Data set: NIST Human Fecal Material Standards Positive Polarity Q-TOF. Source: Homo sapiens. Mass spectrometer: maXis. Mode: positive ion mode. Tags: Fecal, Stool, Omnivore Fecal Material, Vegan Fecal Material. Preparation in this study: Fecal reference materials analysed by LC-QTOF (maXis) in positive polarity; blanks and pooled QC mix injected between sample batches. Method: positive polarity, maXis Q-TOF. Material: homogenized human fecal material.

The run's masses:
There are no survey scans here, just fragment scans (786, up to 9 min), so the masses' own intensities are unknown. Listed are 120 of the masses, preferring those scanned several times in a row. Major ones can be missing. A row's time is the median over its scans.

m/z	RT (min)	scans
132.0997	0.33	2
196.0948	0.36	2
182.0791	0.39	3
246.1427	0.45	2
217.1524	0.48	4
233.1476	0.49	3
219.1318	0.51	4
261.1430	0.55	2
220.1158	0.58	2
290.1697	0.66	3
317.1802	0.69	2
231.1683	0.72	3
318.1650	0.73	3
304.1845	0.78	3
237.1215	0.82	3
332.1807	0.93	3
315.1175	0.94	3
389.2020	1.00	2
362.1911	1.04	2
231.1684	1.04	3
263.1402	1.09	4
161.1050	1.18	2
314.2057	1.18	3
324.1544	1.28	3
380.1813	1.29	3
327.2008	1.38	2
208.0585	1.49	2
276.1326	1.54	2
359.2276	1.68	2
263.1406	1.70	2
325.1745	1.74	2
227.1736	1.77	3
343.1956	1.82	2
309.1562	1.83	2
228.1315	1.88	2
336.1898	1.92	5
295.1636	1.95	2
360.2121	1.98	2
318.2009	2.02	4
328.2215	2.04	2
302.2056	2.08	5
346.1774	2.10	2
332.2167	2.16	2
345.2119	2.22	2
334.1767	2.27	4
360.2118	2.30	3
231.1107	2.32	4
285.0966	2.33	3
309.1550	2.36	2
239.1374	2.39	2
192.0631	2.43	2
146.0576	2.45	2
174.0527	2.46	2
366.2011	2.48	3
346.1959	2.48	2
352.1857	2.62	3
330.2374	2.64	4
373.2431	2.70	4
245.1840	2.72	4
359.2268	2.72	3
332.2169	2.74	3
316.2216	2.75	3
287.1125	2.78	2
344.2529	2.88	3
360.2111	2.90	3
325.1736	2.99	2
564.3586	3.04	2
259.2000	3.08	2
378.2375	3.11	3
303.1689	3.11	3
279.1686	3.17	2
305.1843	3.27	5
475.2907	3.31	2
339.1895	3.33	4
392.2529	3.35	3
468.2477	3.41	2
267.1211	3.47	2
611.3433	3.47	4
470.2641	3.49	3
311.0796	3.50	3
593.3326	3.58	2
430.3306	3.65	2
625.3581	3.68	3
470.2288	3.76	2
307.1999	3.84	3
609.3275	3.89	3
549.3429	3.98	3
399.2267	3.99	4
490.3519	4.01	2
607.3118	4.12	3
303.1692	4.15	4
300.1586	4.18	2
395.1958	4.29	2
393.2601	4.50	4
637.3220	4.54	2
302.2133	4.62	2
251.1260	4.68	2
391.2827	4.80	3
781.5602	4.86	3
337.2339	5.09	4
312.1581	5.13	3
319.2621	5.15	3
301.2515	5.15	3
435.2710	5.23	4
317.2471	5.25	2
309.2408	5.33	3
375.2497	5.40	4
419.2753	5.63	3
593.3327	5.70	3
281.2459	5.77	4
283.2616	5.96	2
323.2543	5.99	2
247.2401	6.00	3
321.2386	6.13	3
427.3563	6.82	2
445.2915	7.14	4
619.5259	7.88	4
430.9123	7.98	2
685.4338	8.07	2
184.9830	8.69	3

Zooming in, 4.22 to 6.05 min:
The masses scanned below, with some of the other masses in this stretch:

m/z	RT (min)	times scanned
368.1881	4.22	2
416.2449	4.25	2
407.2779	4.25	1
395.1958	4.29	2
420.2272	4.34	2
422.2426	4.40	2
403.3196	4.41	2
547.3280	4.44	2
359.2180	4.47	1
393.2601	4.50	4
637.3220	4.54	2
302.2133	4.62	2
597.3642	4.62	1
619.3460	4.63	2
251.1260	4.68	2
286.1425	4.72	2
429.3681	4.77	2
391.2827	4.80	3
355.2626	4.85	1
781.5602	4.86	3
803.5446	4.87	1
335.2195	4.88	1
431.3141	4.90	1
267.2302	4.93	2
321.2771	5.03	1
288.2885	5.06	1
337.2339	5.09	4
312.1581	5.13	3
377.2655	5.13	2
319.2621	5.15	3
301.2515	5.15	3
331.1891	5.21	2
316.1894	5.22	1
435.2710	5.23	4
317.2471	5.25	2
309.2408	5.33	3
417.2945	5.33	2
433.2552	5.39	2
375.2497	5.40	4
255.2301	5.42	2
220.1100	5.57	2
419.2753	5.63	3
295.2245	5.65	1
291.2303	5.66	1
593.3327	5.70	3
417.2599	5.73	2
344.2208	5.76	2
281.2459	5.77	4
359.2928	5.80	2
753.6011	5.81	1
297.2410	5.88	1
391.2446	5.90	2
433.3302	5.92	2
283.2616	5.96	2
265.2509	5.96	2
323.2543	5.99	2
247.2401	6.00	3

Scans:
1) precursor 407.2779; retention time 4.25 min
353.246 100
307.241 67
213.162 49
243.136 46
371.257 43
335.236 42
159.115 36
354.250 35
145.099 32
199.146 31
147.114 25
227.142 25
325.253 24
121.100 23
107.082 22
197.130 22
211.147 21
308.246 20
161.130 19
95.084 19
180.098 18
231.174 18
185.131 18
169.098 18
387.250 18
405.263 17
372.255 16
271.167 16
[M+H]+ of C24H38O5, probably 3-alpha-7-beta-12-keto, CC(CCC(=O)O)C1CCC2C3C(O)CC4CC(O)CCC4(C)C3CC(=O)C12C.

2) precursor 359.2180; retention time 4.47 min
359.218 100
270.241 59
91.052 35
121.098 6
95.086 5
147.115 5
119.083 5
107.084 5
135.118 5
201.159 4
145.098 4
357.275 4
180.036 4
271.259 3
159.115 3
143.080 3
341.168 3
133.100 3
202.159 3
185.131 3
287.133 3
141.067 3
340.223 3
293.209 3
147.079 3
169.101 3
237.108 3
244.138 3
Low-mass fragments fit 159.115 C12H15+, 147.115 C11H15+, 133.100 C10H13+.

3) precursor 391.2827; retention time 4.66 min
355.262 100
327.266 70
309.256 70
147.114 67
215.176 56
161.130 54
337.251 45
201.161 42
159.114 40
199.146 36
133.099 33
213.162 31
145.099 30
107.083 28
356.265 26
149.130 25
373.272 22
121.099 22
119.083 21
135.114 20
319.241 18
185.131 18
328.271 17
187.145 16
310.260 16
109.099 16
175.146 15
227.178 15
Level 2: 12-Ketolithocholic acid | C24H38O4 | [M+H]+ | CC(CCC(=O)O)C1CCC2C3CCC4CC(O)CCC4(C)C3CC(=O)C12C. Class: Lipids and lipid-like molecules / Steroids and steroid derivatives.
Fragment ions:
- 107.083 C8H11+
- 119.083 C9H11+
- 121.099 C9H13+
- 133.099 C10H13+
- 135.114 C10H15+
- 145.099 C11H13+
- 147.114 C11H15+
- 149.130 C11H17+
- 159.114 C12H15+
- 161.130 C12H17+
- 175.146 C13H19+
- 185.131 C14H17+
- 187.145 C14H19+
- 199.146 C15H19+
- 201.161 C15H21+
- 213.162 C16H21+
- 215.176 C16H23+
- 227.178 C17H23+
- 309.256 C23H33+
- 327.266 C23H35O+
- 337.251 C24H33O+
- 373.272 C24H37O3+

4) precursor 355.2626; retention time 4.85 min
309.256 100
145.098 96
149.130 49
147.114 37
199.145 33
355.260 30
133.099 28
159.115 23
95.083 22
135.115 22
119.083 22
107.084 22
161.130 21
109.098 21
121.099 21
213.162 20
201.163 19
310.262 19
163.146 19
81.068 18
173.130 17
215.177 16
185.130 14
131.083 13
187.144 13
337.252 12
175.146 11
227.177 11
Elutes with scan 3, and the two masses fit one molecule, C24H38O4, as [M+H]+ there and [M+H-2H2O]+ here. That would make the ion C24H35O2+.
Fragment ions:
- 95.083 C7H11+
- 107.084 C8H11+
- 133.099 C10H13+
- 135.115 C10H15+
- 145.098 C11H13+
- 147.114 C11H15+
- 149.130 C11H17+
- 159.115 C12H15+
- 161.130 C12H17+
- 163.146 C12H19+
- 173.130 C13H17+
- 175.146 C13H19+
- 185.130 C14H17+
- 199.145 C15H19+
- 213.162 C16H21+
- 215.177 C16H23+
- 227.177 C17H23+
- 355.260 C24H35O2+ (precursor)

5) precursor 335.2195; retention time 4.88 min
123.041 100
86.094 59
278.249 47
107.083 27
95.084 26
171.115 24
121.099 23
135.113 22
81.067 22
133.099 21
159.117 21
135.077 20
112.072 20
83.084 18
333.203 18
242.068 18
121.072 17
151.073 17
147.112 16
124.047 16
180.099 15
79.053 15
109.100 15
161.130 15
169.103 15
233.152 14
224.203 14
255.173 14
C20H31O4+; most likely C20H30O4 as [M+H]+. No structure assigned.

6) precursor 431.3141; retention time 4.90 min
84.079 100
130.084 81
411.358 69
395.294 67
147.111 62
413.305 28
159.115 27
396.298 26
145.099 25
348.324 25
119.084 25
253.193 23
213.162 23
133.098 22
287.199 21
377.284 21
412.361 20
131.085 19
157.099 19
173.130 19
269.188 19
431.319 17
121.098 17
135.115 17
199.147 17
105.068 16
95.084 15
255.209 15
Low-mass fragments fit 173.130 C13H17+, 159.115 C12H15+, 157.099 C12H13+, 145.099 C11H13+, 135.115 C10H15+, 119.084 C9H11+, 105.068 C8H9+, 84.079 C5H10N+.

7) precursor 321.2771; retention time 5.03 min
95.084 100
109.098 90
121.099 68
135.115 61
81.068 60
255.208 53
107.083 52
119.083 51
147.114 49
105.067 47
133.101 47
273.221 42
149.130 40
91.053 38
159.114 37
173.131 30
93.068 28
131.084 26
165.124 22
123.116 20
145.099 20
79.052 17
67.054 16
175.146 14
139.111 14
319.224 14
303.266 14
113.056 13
A weak lead: FA 21:3, C21H36O2, [M+H]+.
Fragment ions:
- 67.054 C5H7+
- 79.052 C6H7+
- 81.068 C6H9+
- 91.053 C7H7+
- 93.068 C7H9+
- 95.084 C7H11+
- 107.083 C8H11+
- 121.099 C9H13+
- 123.116 C9H15+
- 131.084 C10H11+
- 135.115 C10H15+
- 139.111 C9H15O+
- 145.099 C11H13+
- 149.130 C11H17+
- 159.114 C12H15+
- 165.124 C11H17O+
- 173.131 C13H17+
- 175.146 C13H19+
- 255.208 C19H27+
- 303.266 C21H35O+

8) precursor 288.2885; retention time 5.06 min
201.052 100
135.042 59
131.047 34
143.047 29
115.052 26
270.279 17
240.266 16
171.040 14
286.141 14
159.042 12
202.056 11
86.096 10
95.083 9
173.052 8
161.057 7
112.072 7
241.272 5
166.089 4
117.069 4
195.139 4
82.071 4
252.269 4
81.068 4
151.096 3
Low-mass fragments fit 86.096 C5H12N+.

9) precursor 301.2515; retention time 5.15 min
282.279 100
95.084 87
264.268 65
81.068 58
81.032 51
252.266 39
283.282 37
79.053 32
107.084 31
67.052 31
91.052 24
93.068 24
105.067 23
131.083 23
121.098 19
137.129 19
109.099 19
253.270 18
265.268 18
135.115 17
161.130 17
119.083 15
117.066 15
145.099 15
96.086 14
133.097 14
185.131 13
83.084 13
Composition C21H33O+; not identified further. This scan alone may not settle the call.
Fragment ions:
- 67.052 C5H7+
- 79.053 C6H7+
- 81.032 C5H5O+
- 81.068 C6H9+
- 83.084 C6H11+
- 95.084 C7H11+
- 107.084 C8H11+
- 109.099 C8H13+
- 119.083 C9H11+
- 131.083 C10H11+
- 135.115 C10H15+
- 145.099 C11H13+
- 161.130 C12H17+
- 185.131 C14H17+

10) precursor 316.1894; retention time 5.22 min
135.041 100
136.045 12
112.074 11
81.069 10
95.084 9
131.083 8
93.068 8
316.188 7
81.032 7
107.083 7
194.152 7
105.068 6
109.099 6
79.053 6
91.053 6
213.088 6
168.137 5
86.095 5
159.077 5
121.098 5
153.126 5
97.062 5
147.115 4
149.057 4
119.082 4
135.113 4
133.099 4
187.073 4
Tentatively piperettine, O=C(CCCCC=Cc1ccc2c(c1)OCO2)N1CCCCC1 (C19H25NO3, [M+H]+). Likely class: Benzodioxoles.
Fragment ions:
- 79.053 C6H7+
- 81.032 C5H5O+
- 81.069 C6H9+
- 86.095 C5H12N+
- 91.053 C7H7+
- 93.068 C7H9+
- 95.084 C7H11+
- 105.068 C8H9+
- 109.099 C8H13+
- 112.074 C6H10NO+
- 131.083 C10H11+
- 135.041 C8H7O2+
- 147.115 C11H15+
- 149.057 C9H9O2+
- 153.126 C10H17O+
- 168.137 C10H18NO+
- 194.152 C12H20NO+
- 213.088 C14H13O2+
- 316.188 C19H26NO3+ (precursor)
Structure candidates for C19H25NO3 [M+H]+, most likely first:
- piperettine, O=C(CCCCC=Cc1ccc2c(c1)OCO2)N1CCCCC1 0.51
- something else 0.49

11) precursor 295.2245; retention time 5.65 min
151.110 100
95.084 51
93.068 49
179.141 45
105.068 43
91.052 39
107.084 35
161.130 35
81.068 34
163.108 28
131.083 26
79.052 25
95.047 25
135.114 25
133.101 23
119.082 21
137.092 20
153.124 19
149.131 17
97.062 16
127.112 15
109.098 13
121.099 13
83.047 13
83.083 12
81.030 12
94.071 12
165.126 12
C18H31O3+; most likely C18H30O3 as [M+H]+. No structure assigned.
Fragment ions:
- 79.052 C6H7+
- 81.068 C6H9+
- 95.084 C7H11+
- 105.068 C8H9+
- 107.084 C8H11+
- 121.099 C9H13+
- 131.083 C10H11+
- 133.101 C10H13+
- 135.114 C10H15+
- 149.131 C11H17+
- 151.110 C10H15O+
- 161.130 C12H17+
- 165.126 C11H17O+
- 179.141 C12H19O+

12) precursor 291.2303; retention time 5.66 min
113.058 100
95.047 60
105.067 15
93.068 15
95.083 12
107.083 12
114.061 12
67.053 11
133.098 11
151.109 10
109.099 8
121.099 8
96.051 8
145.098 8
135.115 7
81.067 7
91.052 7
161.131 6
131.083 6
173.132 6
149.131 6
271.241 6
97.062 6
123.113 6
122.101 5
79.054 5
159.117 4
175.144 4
Low-mass fragments fit 161.131 C12H17+, 149.131 C11H17+, 135.115 C10H15+, 67.053 C5H7+.

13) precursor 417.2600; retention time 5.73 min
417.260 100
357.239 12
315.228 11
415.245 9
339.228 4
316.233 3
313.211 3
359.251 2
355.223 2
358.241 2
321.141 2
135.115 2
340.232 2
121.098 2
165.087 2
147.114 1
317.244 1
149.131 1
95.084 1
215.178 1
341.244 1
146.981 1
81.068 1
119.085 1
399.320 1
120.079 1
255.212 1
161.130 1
Losses from the precursor: C2H4O2 to 357.239. Low-mass fragments fit 161.130 C12H17+, 149.131 C11H17+, 135.115 C10H15+, 119.085 C9H11+, 95.084 C7H11+.

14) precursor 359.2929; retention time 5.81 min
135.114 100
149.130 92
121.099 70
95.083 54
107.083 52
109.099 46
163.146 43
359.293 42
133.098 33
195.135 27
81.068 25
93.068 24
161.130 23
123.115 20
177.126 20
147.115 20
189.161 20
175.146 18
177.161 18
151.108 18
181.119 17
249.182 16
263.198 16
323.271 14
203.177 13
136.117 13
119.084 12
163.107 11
Tentatively Lithocholic acid, CC(CCC(=O)O)C1CCC2C3CCC4CC(O)CCC4(C)C3CCC12C (C24H40O3, [M+H-H2O]+). Likely class: Steroids and steroid derivatives.
Fragment ions:
- 93.068 C7H9+
- 109.099 C8H13+
- 119.084 C9H11+
- 121.099 C9H13+
- 123.115 C9H15+
- 135.114 C10H15+
- 147.115 C11H15+
- 149.130 C11H17+
- 161.130 C12H17+
- 163.146 C12H19+
- 175.146 C13H19+
- 177.126 C12H17O+
- 177.161 C13H21+
- 181.119 C11H17O2+
- 189.161 C14H21+
- 195.135 C12H19O2+
- 203.177 C15H23+
- 249.182 C16H25O2+
- 263.198 C17H27O2+
- 323.271 C24H35+
- 359.293 C24H39O2+ (precursor)
Structure candidates for C24H40O3 [M+H-H2O]+, most likely first:
- Lithocholic acid, CC(CCC(=O)O)C1CCC2C3CCC4CC(O)CCC4(C)C3CCC12C 0.60
- CC(CCC(=O)O)C1CCC2C3CCC4CCCC(O)C4(C)C3CCC12C 0.04
- 7alpha-Hydroxy-5beta-cholan-24-oic Acid, CC(CCC(=O)O)C1CCC2C3C(O)CC4CCCCC4(C)C3CCC12C 0.03
- something else 0.33

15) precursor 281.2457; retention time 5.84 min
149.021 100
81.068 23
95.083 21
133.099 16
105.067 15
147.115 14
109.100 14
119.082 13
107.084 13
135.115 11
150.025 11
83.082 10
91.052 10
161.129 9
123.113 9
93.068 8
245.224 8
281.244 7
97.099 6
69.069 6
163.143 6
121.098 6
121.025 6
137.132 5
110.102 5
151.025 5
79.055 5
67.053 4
Composition C18H33O2+; not identified further. This scan alone may not settle the call. Some main peaks are unassigned, so the spectrum may be mixed.

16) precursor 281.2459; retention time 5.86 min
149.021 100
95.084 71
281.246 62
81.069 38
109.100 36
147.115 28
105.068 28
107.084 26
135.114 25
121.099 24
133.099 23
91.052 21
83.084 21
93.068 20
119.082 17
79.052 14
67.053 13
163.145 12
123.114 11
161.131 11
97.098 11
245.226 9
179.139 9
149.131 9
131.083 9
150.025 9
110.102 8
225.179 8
Composition C18H33O2+; not identified further.
Fragment ions:
- 67.053 C5H7+
- 79.052 C6H7+
- 81.069 C6H9+
- 83.084 C6H11+
- 93.068 C7H9+
- 95.084 C7H11+
- 105.068 C8H9+
- 107.084 C8H11+
- 109.100 C8H13+
- 121.099 C9H13+
- 133.099 C10H13+
- 147.115 C11H15+
- 149.131 C11H17+
- 281.246 C18H33O2+ (precursor)

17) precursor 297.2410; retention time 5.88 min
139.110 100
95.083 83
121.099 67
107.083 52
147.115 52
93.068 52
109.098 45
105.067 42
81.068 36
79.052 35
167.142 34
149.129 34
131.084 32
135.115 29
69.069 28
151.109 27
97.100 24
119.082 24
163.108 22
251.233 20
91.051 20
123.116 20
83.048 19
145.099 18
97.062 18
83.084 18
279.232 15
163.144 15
A weak lead: FA 18:2;O, C18H32O3, [M+H]+.
Fragment ions:
- 69.069 C5H9+
- 81.068 C6H9+
- 83.048 C5H7O+
- 83.084 C6H11+
- 93.068 C7H9+
- 95.083 C7H11+
- 97.100 C7H13+
- 121.099 C9H13+
- 123.116 C9H15+
- 131.084 C10H11+
- 135.115 C10H15+
- 139.110 C9H15O+
- 145.099 C11H13+
- 147.115 C11H15+
- 167.142 C11H19O+
- 251.233 C17H31O+

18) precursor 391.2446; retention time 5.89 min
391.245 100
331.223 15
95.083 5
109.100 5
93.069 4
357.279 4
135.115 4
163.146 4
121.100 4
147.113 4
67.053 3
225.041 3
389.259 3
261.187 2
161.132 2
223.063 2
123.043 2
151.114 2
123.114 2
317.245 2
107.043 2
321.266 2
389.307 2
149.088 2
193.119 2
Losses from the precursor: C2H4O2 to 331.223. Low-mass fragments fit 163.146 C12H19+, 161.132 C12H17+, 135.115 C10H15+, 123.043 C7H7O2+, 121.100 C9H13+, 109.100 C8H13+, 93.069 C7H9+, 67.053 C5H7+.

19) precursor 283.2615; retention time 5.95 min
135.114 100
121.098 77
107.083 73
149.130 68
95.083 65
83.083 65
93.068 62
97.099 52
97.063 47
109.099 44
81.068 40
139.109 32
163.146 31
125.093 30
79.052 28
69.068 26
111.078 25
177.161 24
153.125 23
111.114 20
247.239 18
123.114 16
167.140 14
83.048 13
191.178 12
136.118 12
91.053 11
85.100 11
C18H35O2+; most likely C18H34O2 as [M+H]+. No structure assigned. Likely class: Fatty Acyls.
Fragment ions:
- 69.068 C5H9+
- 79.052 C6H7+
- 81.068 C6H9+
- 83.048 C5H7O+
- 83.083 C6H11+
- 85.100 C6H13+
- 91.053 C7H7+
- 93.068 C7H9+
- 97.063 C6H9O+
- 97.099 C7H13+
- 107.083 C8H11+
- 139.109 C9H15O+
- 149.130 C11H17+
- 153.125 C10H17O+
- 247.239 C18H31+

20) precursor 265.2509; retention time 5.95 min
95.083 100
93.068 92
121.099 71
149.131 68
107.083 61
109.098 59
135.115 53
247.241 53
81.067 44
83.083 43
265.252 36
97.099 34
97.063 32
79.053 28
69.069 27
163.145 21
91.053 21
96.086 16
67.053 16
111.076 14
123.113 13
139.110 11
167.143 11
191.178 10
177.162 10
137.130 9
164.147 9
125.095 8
Appears at about the same time as scan 19, and the two masses fit one molecule, C18H34O2, as [M+H]+ there and [M+H-H2O]+ here. That would make the ion C18H33O+.
Fragment ions:
- 67.053 C5H7+
- 69.069 C5H9+
- 79.053 C6H7+
- 91.053 C7H7+
- 93.068 C7H9+
- 107.083 C8H11+
- 121.099 C9H13+
- 125.095 C8H13O+
- 135.115 C10H15+
- 137.130 C10H17+
- 139.110 C9H15O+
- 149.131 C11H17+
- 163.145 C12H19+
- 177.162 C13H21+
- 191.178 C14H23+
- 247.241 C18H31+
- 265.252 C18H33O+ (precursor)

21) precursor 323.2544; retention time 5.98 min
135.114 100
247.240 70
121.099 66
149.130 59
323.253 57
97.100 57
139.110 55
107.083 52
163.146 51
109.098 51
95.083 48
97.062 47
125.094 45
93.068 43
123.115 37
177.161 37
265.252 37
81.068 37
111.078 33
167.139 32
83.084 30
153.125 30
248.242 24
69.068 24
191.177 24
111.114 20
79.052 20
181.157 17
Ion formula probably C18H36NaO3+.
Fragment ions:
- 69.068 C5H9+
- 79.052 C6H7+
- 81.068 C6H9+
- 83.084 C6H11+
- 95.083 C7H11+
- 97.062 C4H10NaO+
- 97.100 C7H13+
- 111.078 C5H12NaO+
- 121.099 C9H13+
- 123.115 C9H15+
- 125.094 C8H13O+
- 135.114 C10H15+
- 139.110 C9H15O+
- 149.130 C11H17+
- 153.125 C10H17O+
- 163.146 C12H19+
- 167.139 C9H20NaO+
- 181.157 C12H21O+
- 247.240 C18H31+
- 323.253 C18H36NaO3+ (precursor)
Structure candidates for C18H36O3 [M+Na]+, most likely first:
- 18-hydroxyoctadecanoic acid, O=C(O)CCCCCCCCCCCCCCCCCO 0.24
- 10(S)-Hydroxyoctadecanoic acid, CCCCCCCCC(O)CCCCCCCCC(=O)O 0.11
- 9-hydroxy-octadecanoate, CCCCCCCCCC(O)CCCCCCCC(=O)O 0.04
- 11-Hydroxystearic acid, CCCCCCCC(O)CCCCCCCCCC(=O)O 0.04
- something else 0.57

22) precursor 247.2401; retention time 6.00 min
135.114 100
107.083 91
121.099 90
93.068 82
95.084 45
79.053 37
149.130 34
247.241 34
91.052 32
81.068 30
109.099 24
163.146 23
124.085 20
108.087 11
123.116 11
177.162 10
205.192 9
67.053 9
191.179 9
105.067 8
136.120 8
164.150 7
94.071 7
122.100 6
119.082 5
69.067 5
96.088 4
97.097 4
Comes out with scan 19, and together they fit one molecule, C18H34O2, as [M+H]+ there and [M+H-2H2O]+ here. So this ion is probably C18H31+.

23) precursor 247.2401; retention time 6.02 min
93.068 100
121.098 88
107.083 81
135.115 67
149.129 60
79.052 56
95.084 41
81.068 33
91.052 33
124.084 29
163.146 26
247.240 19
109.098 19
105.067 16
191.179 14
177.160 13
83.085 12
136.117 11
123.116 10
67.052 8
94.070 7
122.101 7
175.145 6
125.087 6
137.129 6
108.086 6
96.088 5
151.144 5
Comes out with scan 19, and the two masses fit one molecule, C18H34O2, as [M+H]+ there and [M+H-2H2O]+ here. The ion is then C18H31+.

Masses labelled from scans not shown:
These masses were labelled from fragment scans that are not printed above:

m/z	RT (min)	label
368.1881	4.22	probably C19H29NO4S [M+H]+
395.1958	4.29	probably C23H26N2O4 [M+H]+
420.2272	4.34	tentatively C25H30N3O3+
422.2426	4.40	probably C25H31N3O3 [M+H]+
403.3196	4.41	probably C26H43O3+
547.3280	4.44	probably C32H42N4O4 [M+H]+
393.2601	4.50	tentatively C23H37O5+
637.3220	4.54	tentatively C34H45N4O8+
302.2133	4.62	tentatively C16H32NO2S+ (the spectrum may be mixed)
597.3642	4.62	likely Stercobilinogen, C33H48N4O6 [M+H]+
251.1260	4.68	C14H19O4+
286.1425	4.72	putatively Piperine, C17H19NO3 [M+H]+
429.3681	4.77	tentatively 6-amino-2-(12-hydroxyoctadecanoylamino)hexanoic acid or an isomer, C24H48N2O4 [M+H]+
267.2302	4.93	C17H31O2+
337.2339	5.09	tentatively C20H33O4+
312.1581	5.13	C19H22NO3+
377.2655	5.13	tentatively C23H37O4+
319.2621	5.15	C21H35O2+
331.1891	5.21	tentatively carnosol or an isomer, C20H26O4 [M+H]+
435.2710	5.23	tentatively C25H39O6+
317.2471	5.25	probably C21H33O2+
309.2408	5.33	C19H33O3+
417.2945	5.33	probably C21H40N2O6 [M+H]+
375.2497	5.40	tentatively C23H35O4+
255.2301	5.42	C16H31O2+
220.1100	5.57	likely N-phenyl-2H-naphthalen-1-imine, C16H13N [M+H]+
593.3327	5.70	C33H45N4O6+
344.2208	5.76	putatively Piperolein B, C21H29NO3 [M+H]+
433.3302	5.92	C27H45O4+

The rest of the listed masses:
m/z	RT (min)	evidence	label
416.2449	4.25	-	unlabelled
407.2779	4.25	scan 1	likely 3-alpha-7-beta-12-keto, C24H38O5 [M+H]+
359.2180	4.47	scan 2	unlabelled
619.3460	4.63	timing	probably [M+Na]+ of the molecule that gives 597.3642 (likely Stercobilinogen)
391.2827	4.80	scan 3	putatively 12-Ketolithocholic acid, C24H38O4 [M+H]+
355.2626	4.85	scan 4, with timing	probably [M+H-2H2O]+ of the molecule that gives 391.2827 (putatively 12-Ketolithocholic acid)
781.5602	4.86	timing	probably [2M+H]+ of the molecule that gives 391.2827 (putatively 12-Ketolithocholic acid)
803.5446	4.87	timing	probably [2M+Na]+ of the molecule that gives 391.2827 (putatively 12-Ketolithocholic acid)
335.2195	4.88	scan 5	probably C20H30O4 [M+H]+
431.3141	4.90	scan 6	unlabelled
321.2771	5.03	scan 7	tentatively FA 21:3, C21H36O2 [M+H]+
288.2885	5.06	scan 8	unlabelled
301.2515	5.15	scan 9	probably C21H33O+
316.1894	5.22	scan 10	tentatively piperettine, C19H25NO3 [M+H]+
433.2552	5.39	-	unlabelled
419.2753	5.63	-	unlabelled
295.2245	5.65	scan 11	probably C18H30O3 [M+H]+
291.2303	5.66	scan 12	unlabelled
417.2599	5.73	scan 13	unlabelled
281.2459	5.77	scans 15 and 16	probably C18H33O2+ (the spectrum may be mixed)
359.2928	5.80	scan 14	tentatively Lithocholic acid, C24H40O3 [M+H-H2O]+
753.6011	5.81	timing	probably [2M+H]+ of the molecule that gives 359.2928 (tentatively Lithocholic acid)
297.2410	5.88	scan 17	tentatively FA 18:2;O, C18H32O3 [M+H]+
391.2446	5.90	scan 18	unlabelled
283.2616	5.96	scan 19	probably C18H34O2 [M+H]+
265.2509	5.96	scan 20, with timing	probably [M+H-H2O]+ of the molecule that gives 283.2616 (C18H34O2)
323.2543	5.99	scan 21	tentatively C18H36NaO3+
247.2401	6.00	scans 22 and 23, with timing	probably [M+H-2H2O]+ of the molecule that gives 283.2616 (C18H34O2)

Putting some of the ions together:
- At 4.62 min, 2 masses probably come from one molecule, likely Stercobilinogen (C33H48N4O6): 597.3642 [M+H]+ and 619.3460 [M+Na]+.
- At 4.80 min, 4 masses probably come from one molecule, putatively 12-Ketolithocholic acid (C24H38O4): 391.2827 [M+H]+, 355.2626 [M+H-2H2O]+, 781.5602 [2M+H]+ and 803.5446 [2M+Na]+.
- At 5.80 min, 2 masses probably come from one molecule, tentatively Lithocholic acid (C24H40O3): 359.2928 [M+H-H2O]+ and 753.6011 [2M+H]+.
- At 5.96 min, 3 masses probably come from one molecule, C18H34O2: 283.2616 [M+H]+, 265.2509 [M+H-H2O]+ and 247.2401 [M+H-2H2O]+.